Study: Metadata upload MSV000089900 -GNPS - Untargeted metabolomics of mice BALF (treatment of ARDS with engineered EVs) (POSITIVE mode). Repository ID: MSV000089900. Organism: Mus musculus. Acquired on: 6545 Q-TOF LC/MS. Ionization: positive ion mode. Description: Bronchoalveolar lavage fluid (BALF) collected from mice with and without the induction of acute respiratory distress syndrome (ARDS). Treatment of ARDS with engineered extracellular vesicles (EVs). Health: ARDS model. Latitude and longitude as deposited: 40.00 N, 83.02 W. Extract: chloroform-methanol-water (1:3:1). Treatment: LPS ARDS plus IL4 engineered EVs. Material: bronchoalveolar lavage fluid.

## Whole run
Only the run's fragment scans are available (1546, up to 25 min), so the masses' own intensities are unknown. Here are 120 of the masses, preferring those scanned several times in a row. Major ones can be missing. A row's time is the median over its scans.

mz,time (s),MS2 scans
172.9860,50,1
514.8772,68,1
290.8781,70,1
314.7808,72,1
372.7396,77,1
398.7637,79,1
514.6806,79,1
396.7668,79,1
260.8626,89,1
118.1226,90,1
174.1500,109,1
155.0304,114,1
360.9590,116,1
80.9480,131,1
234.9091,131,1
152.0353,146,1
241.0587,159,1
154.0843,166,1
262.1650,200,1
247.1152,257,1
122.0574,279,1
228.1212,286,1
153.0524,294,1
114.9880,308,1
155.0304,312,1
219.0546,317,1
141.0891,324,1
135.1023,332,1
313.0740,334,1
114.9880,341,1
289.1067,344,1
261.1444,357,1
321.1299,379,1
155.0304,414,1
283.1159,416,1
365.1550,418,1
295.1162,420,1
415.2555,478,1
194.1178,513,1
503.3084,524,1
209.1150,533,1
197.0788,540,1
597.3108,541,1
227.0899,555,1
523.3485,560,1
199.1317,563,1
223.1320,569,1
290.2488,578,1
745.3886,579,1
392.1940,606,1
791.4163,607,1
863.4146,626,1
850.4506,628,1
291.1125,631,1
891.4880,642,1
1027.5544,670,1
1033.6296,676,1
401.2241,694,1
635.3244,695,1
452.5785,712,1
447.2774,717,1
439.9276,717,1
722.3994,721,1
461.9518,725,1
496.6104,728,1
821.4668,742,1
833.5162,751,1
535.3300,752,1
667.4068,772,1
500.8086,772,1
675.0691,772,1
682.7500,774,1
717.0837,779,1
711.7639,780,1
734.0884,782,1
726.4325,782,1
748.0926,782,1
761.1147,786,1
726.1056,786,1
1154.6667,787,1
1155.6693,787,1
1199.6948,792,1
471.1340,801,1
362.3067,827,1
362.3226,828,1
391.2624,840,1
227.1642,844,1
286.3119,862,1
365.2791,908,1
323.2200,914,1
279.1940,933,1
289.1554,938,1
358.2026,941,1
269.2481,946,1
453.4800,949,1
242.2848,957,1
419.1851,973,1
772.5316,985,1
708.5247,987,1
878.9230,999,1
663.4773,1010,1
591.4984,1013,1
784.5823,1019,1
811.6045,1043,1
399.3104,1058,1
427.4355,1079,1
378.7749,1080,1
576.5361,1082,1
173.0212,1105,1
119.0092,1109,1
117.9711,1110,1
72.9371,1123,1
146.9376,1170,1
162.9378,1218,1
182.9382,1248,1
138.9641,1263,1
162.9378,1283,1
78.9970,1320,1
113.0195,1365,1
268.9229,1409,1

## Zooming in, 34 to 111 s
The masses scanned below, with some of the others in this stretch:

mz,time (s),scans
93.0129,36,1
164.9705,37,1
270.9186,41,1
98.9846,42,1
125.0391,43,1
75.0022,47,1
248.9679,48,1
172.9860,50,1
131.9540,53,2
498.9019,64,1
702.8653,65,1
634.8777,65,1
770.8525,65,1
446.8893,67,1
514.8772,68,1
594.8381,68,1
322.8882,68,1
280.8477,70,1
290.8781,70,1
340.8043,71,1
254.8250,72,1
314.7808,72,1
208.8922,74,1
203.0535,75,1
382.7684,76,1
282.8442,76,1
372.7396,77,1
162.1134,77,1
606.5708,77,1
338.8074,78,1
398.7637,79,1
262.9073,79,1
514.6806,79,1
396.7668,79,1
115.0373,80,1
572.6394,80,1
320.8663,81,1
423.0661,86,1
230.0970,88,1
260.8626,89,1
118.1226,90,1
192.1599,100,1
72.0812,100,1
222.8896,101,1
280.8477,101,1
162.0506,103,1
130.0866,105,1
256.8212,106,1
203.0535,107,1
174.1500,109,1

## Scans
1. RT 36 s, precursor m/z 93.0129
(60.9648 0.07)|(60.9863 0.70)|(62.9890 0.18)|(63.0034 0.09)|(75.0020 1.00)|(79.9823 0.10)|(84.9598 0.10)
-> Losses from the precursor: H2O to 75.0020, CH4O to 60.9863. No confident formula. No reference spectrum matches.

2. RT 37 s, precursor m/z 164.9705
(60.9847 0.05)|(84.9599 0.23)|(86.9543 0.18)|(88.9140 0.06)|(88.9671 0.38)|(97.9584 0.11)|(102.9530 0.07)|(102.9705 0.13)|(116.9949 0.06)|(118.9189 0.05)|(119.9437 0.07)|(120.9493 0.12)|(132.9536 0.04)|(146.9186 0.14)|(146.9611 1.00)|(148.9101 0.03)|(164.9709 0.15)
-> Reads as inorganic or metal-containing ion. This scan alone may not settle the call. Confidence 0.75.

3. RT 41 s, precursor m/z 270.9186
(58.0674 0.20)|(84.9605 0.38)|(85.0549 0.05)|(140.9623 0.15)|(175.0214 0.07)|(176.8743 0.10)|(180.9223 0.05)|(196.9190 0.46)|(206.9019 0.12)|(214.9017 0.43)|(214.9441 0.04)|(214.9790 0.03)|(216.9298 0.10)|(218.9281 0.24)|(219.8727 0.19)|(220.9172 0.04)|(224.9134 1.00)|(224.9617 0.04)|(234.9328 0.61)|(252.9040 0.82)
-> Reads as inorganic or metal-containing ion. Confidence 0.80.

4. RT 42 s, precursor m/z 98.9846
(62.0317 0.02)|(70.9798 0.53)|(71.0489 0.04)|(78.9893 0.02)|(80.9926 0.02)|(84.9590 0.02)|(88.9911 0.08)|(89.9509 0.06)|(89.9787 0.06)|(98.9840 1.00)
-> Reads as inorganic or metal-containing ion. This scan alone may not settle the call. Confidence 0.76.

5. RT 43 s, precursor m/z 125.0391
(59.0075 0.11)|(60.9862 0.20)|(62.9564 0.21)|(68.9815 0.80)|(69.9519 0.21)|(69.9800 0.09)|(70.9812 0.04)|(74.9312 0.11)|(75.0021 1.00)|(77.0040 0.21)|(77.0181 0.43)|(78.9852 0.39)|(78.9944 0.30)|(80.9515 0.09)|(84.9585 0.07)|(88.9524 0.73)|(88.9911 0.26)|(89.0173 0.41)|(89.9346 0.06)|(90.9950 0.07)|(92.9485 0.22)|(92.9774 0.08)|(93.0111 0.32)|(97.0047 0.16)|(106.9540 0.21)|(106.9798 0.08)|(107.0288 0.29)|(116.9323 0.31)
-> Likely aluminium adduct ion: AlC2H10O4+. Confidence 0.68.

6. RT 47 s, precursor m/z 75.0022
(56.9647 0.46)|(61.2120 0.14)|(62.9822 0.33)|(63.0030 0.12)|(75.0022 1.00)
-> Reads as inorganic or metal-containing ion. This scan alone may not settle the call. Confidence 0.71.

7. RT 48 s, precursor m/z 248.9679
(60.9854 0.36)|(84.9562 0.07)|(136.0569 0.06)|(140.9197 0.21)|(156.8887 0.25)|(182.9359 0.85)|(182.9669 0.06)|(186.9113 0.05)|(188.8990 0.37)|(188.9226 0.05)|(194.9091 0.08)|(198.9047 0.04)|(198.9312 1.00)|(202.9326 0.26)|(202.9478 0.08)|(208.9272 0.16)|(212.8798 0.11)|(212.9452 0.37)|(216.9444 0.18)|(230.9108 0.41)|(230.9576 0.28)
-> Reads as inorganic or metal-containing ion. This scan alone may not settle the call. Confidence 0.76.

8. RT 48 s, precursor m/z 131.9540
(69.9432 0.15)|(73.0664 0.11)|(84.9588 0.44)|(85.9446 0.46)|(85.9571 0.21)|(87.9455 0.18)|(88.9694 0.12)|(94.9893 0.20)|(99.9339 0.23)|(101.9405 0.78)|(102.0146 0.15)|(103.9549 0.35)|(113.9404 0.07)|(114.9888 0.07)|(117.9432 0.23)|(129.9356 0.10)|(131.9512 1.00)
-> Reads as inorganic or metal-containing ion. Confidence 0.80.

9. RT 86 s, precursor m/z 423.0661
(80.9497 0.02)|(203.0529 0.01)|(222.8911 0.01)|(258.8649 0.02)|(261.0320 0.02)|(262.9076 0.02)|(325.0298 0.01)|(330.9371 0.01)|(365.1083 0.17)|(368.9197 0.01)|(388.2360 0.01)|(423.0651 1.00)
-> Reads as metal adduct ion. Confidence 0.55.

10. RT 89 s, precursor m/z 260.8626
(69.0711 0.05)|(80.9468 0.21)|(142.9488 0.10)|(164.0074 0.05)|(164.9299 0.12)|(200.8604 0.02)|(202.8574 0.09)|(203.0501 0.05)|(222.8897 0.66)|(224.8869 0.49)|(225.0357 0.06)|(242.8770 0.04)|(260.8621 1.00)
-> Reads as inorganic or metal-containing ion. Confidence 0.80.

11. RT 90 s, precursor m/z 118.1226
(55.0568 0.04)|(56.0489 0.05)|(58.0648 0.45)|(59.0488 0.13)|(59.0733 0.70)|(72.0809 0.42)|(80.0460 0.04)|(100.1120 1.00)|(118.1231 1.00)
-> Likely N,N-Diethylethanolamine, CCN(CC)CCO (C6H15NO, [M+H]+). Confidence 0.84. Class: Organonitrogen compounds.
Assigned peaks: m/z 118.1231 C6H16NO+ precursor; m/z 100.1120 C6H14N+ (loss of H2O); m/z 72.0809 C4H10N+ (loss of C2H6O); m/z 59.0488 C3H7O+ (loss of C3H9N); m/z 58.0648 C3H8N+ (loss of C3H8O); m/z 56.0489 C3H6N+
Candidates for C6H15NO [M+H]+, with the chance of each: 84% N,N-Diethylethanolamine, CCN(CC)CCO; 16% something else

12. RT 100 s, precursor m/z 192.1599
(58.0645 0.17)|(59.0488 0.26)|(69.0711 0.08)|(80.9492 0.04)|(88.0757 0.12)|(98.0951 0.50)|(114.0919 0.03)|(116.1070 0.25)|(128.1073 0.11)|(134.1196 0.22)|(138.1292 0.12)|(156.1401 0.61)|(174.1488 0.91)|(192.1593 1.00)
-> Likely Triisopropanolamine, CC(O)CN(CC(C)O)CC(C)O (C9H21NO3, [M+H]+). Confidence 0.86. Class: Organonitrogen compounds.
Assigned peaks: m/z 192.1593 C9H22NO3+ precursor; m/z 174.1488 C9H20NO2+ (loss of H2O); m/z 128.1073 C7H14NO+; m/z 116.1070 C6H14NO+ (loss of C3H8O2); m/z 88.0757 C4H10NO+ (loss of C5H12O2); m/z 69.0711 C5H9+; m/z 59.0488 C3H7O+ (loss of C6H15NO2); m/z 58.0645 C3H8N+ (loss of C6H14O3)
Candidates for C9H21NO3 [M+H]+, with the chance of each: 86% Triisopropanolamine, CC(O)CN(CC(C)O)CC(C)O; 14% something else

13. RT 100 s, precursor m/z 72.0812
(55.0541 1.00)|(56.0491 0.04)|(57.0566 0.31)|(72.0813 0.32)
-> Ion formula C4H10N+; adduct and structure open. Confidence 1.00.
Assigned peaks: m/z 72.0813 C4H10N+ precursor; m/z 56.0491 C3H6N+ (loss of CH4); m/z 55.0541 C4H7+ (loss of NH3)

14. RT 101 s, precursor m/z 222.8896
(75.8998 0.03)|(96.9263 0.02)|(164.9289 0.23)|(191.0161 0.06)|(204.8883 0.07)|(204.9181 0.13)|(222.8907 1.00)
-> Reads as inorganic or metal-containing ion. Confidence 0.80.

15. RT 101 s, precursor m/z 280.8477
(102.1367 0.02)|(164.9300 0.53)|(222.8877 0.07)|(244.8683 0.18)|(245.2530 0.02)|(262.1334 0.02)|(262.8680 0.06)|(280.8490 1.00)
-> Reads as inorganic or metal-containing ion. Confidence 0.80.

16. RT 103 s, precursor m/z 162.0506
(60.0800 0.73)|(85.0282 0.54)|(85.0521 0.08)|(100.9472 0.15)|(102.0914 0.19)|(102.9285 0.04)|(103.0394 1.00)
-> No confident formula. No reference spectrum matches.

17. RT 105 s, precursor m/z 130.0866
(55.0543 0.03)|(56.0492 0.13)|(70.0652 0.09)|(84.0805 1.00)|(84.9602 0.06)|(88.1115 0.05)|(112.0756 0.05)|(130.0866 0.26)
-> [M+H]+ of C6H11NO2; best candidate, uncertain: Pipecolic acid, O=C(O)C1CCCCN1. Confidence 0.60. Class: Carboxylic acids and derivatives.
Assigned peaks: m/z 130.0866 C6H12NO2+ precursor; m/z 112.0756 C6H10NO+ (loss of H2O); m/z 84.0805 C5H10N+ (loss of CH2O2); m/z 70.0652 C4H8N+ (loss of C2H4O2); m/z 56.0492 C3H6N+ (loss of C3H6O2)
Candidates for C6H11NO2 [M+H]+, with the chance of each: 60% Pipecolic acid, O=C(O)C1CCCCN1; 40% something else

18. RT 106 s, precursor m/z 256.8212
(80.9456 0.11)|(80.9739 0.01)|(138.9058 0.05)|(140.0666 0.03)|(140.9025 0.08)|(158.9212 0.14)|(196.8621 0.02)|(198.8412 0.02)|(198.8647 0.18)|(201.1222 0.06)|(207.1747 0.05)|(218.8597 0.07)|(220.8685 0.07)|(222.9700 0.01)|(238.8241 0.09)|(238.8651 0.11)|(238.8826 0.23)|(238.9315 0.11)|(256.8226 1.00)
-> Reads as inorganic or metal-containing ion. This scan alone may not settle the call. Confidence 0.73.

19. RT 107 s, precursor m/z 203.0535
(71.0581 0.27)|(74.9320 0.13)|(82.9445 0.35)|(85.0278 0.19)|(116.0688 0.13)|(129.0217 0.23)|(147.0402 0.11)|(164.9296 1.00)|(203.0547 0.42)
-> Reads as inorganic or metal-containing ion. This scan alone may not settle the call. Confidence 0.76.

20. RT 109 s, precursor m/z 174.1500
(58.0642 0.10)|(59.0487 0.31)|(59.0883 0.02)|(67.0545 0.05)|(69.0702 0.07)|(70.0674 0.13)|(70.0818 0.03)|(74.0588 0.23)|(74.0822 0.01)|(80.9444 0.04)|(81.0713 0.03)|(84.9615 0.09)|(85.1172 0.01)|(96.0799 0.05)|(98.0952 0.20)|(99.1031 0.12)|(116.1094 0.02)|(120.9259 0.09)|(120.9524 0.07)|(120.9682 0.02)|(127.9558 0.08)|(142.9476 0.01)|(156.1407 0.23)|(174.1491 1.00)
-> Ion formula C9H20NO2+; adduct and structure open. This scan alone may not settle the call.

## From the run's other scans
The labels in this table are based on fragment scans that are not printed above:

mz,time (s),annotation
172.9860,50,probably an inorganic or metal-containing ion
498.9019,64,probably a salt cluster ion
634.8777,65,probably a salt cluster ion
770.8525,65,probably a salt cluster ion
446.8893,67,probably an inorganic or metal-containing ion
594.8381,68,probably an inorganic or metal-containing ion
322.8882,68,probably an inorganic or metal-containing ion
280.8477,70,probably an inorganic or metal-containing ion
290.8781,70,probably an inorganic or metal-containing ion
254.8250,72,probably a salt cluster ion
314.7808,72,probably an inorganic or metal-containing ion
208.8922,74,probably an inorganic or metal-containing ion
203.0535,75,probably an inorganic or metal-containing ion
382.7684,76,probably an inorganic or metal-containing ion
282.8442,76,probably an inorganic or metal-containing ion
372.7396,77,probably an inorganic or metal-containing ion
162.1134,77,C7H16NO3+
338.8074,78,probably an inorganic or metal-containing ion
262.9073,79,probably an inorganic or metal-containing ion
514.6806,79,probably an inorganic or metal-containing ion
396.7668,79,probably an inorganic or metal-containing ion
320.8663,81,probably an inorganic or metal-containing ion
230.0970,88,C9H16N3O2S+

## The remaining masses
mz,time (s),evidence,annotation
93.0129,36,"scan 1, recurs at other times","unknown (perhaps background, or a peak's tail)"
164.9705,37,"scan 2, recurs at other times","probably an inorganic or metal-containing ion (perhaps background, or a peak's tail)"
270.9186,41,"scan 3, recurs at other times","probably an inorganic or metal-containing ion (perhaps background, or a peak's tail)"
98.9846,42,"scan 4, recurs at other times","probably an inorganic or metal-containing ion (perhaps background, or a peak's tail)"
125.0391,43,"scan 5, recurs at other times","probably an aluminium adduct ion (perhaps background, or a peak's tail)"
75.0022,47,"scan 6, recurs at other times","probably an inorganic or metal-containing ion (perhaps background, or a peak's tail)"
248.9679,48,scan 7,probably an inorganic or metal-containing ion
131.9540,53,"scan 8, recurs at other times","probably an inorganic or metal-containing ion (perhaps background, or a peak's tail)"
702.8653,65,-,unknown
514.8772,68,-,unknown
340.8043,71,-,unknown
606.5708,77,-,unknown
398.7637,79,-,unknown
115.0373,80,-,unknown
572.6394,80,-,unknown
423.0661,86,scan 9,probably a metal adduct ion
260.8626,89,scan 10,probably an inorganic or metal-containing ion
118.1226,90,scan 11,"likely N,N-Diethylethanolamine, C6H15NO [M+H]+, usually a lab contaminant"
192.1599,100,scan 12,"likely Triisopropanolamine, C9H21NO3 [M+H]+, usually a lab contaminant"
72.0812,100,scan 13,C4H10N+
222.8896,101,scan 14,probably an inorganic or metal-containing ion
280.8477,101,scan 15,probably an inorganic or metal-containing ion
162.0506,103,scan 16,unknown
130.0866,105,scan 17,"tentatively Pipecolic acid, C6H11NO2 [M+H]+"
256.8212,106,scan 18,probably an inorganic or metal-containing ion
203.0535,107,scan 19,probably an inorganic or metal-containing ion
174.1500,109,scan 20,probably C9H20NO2+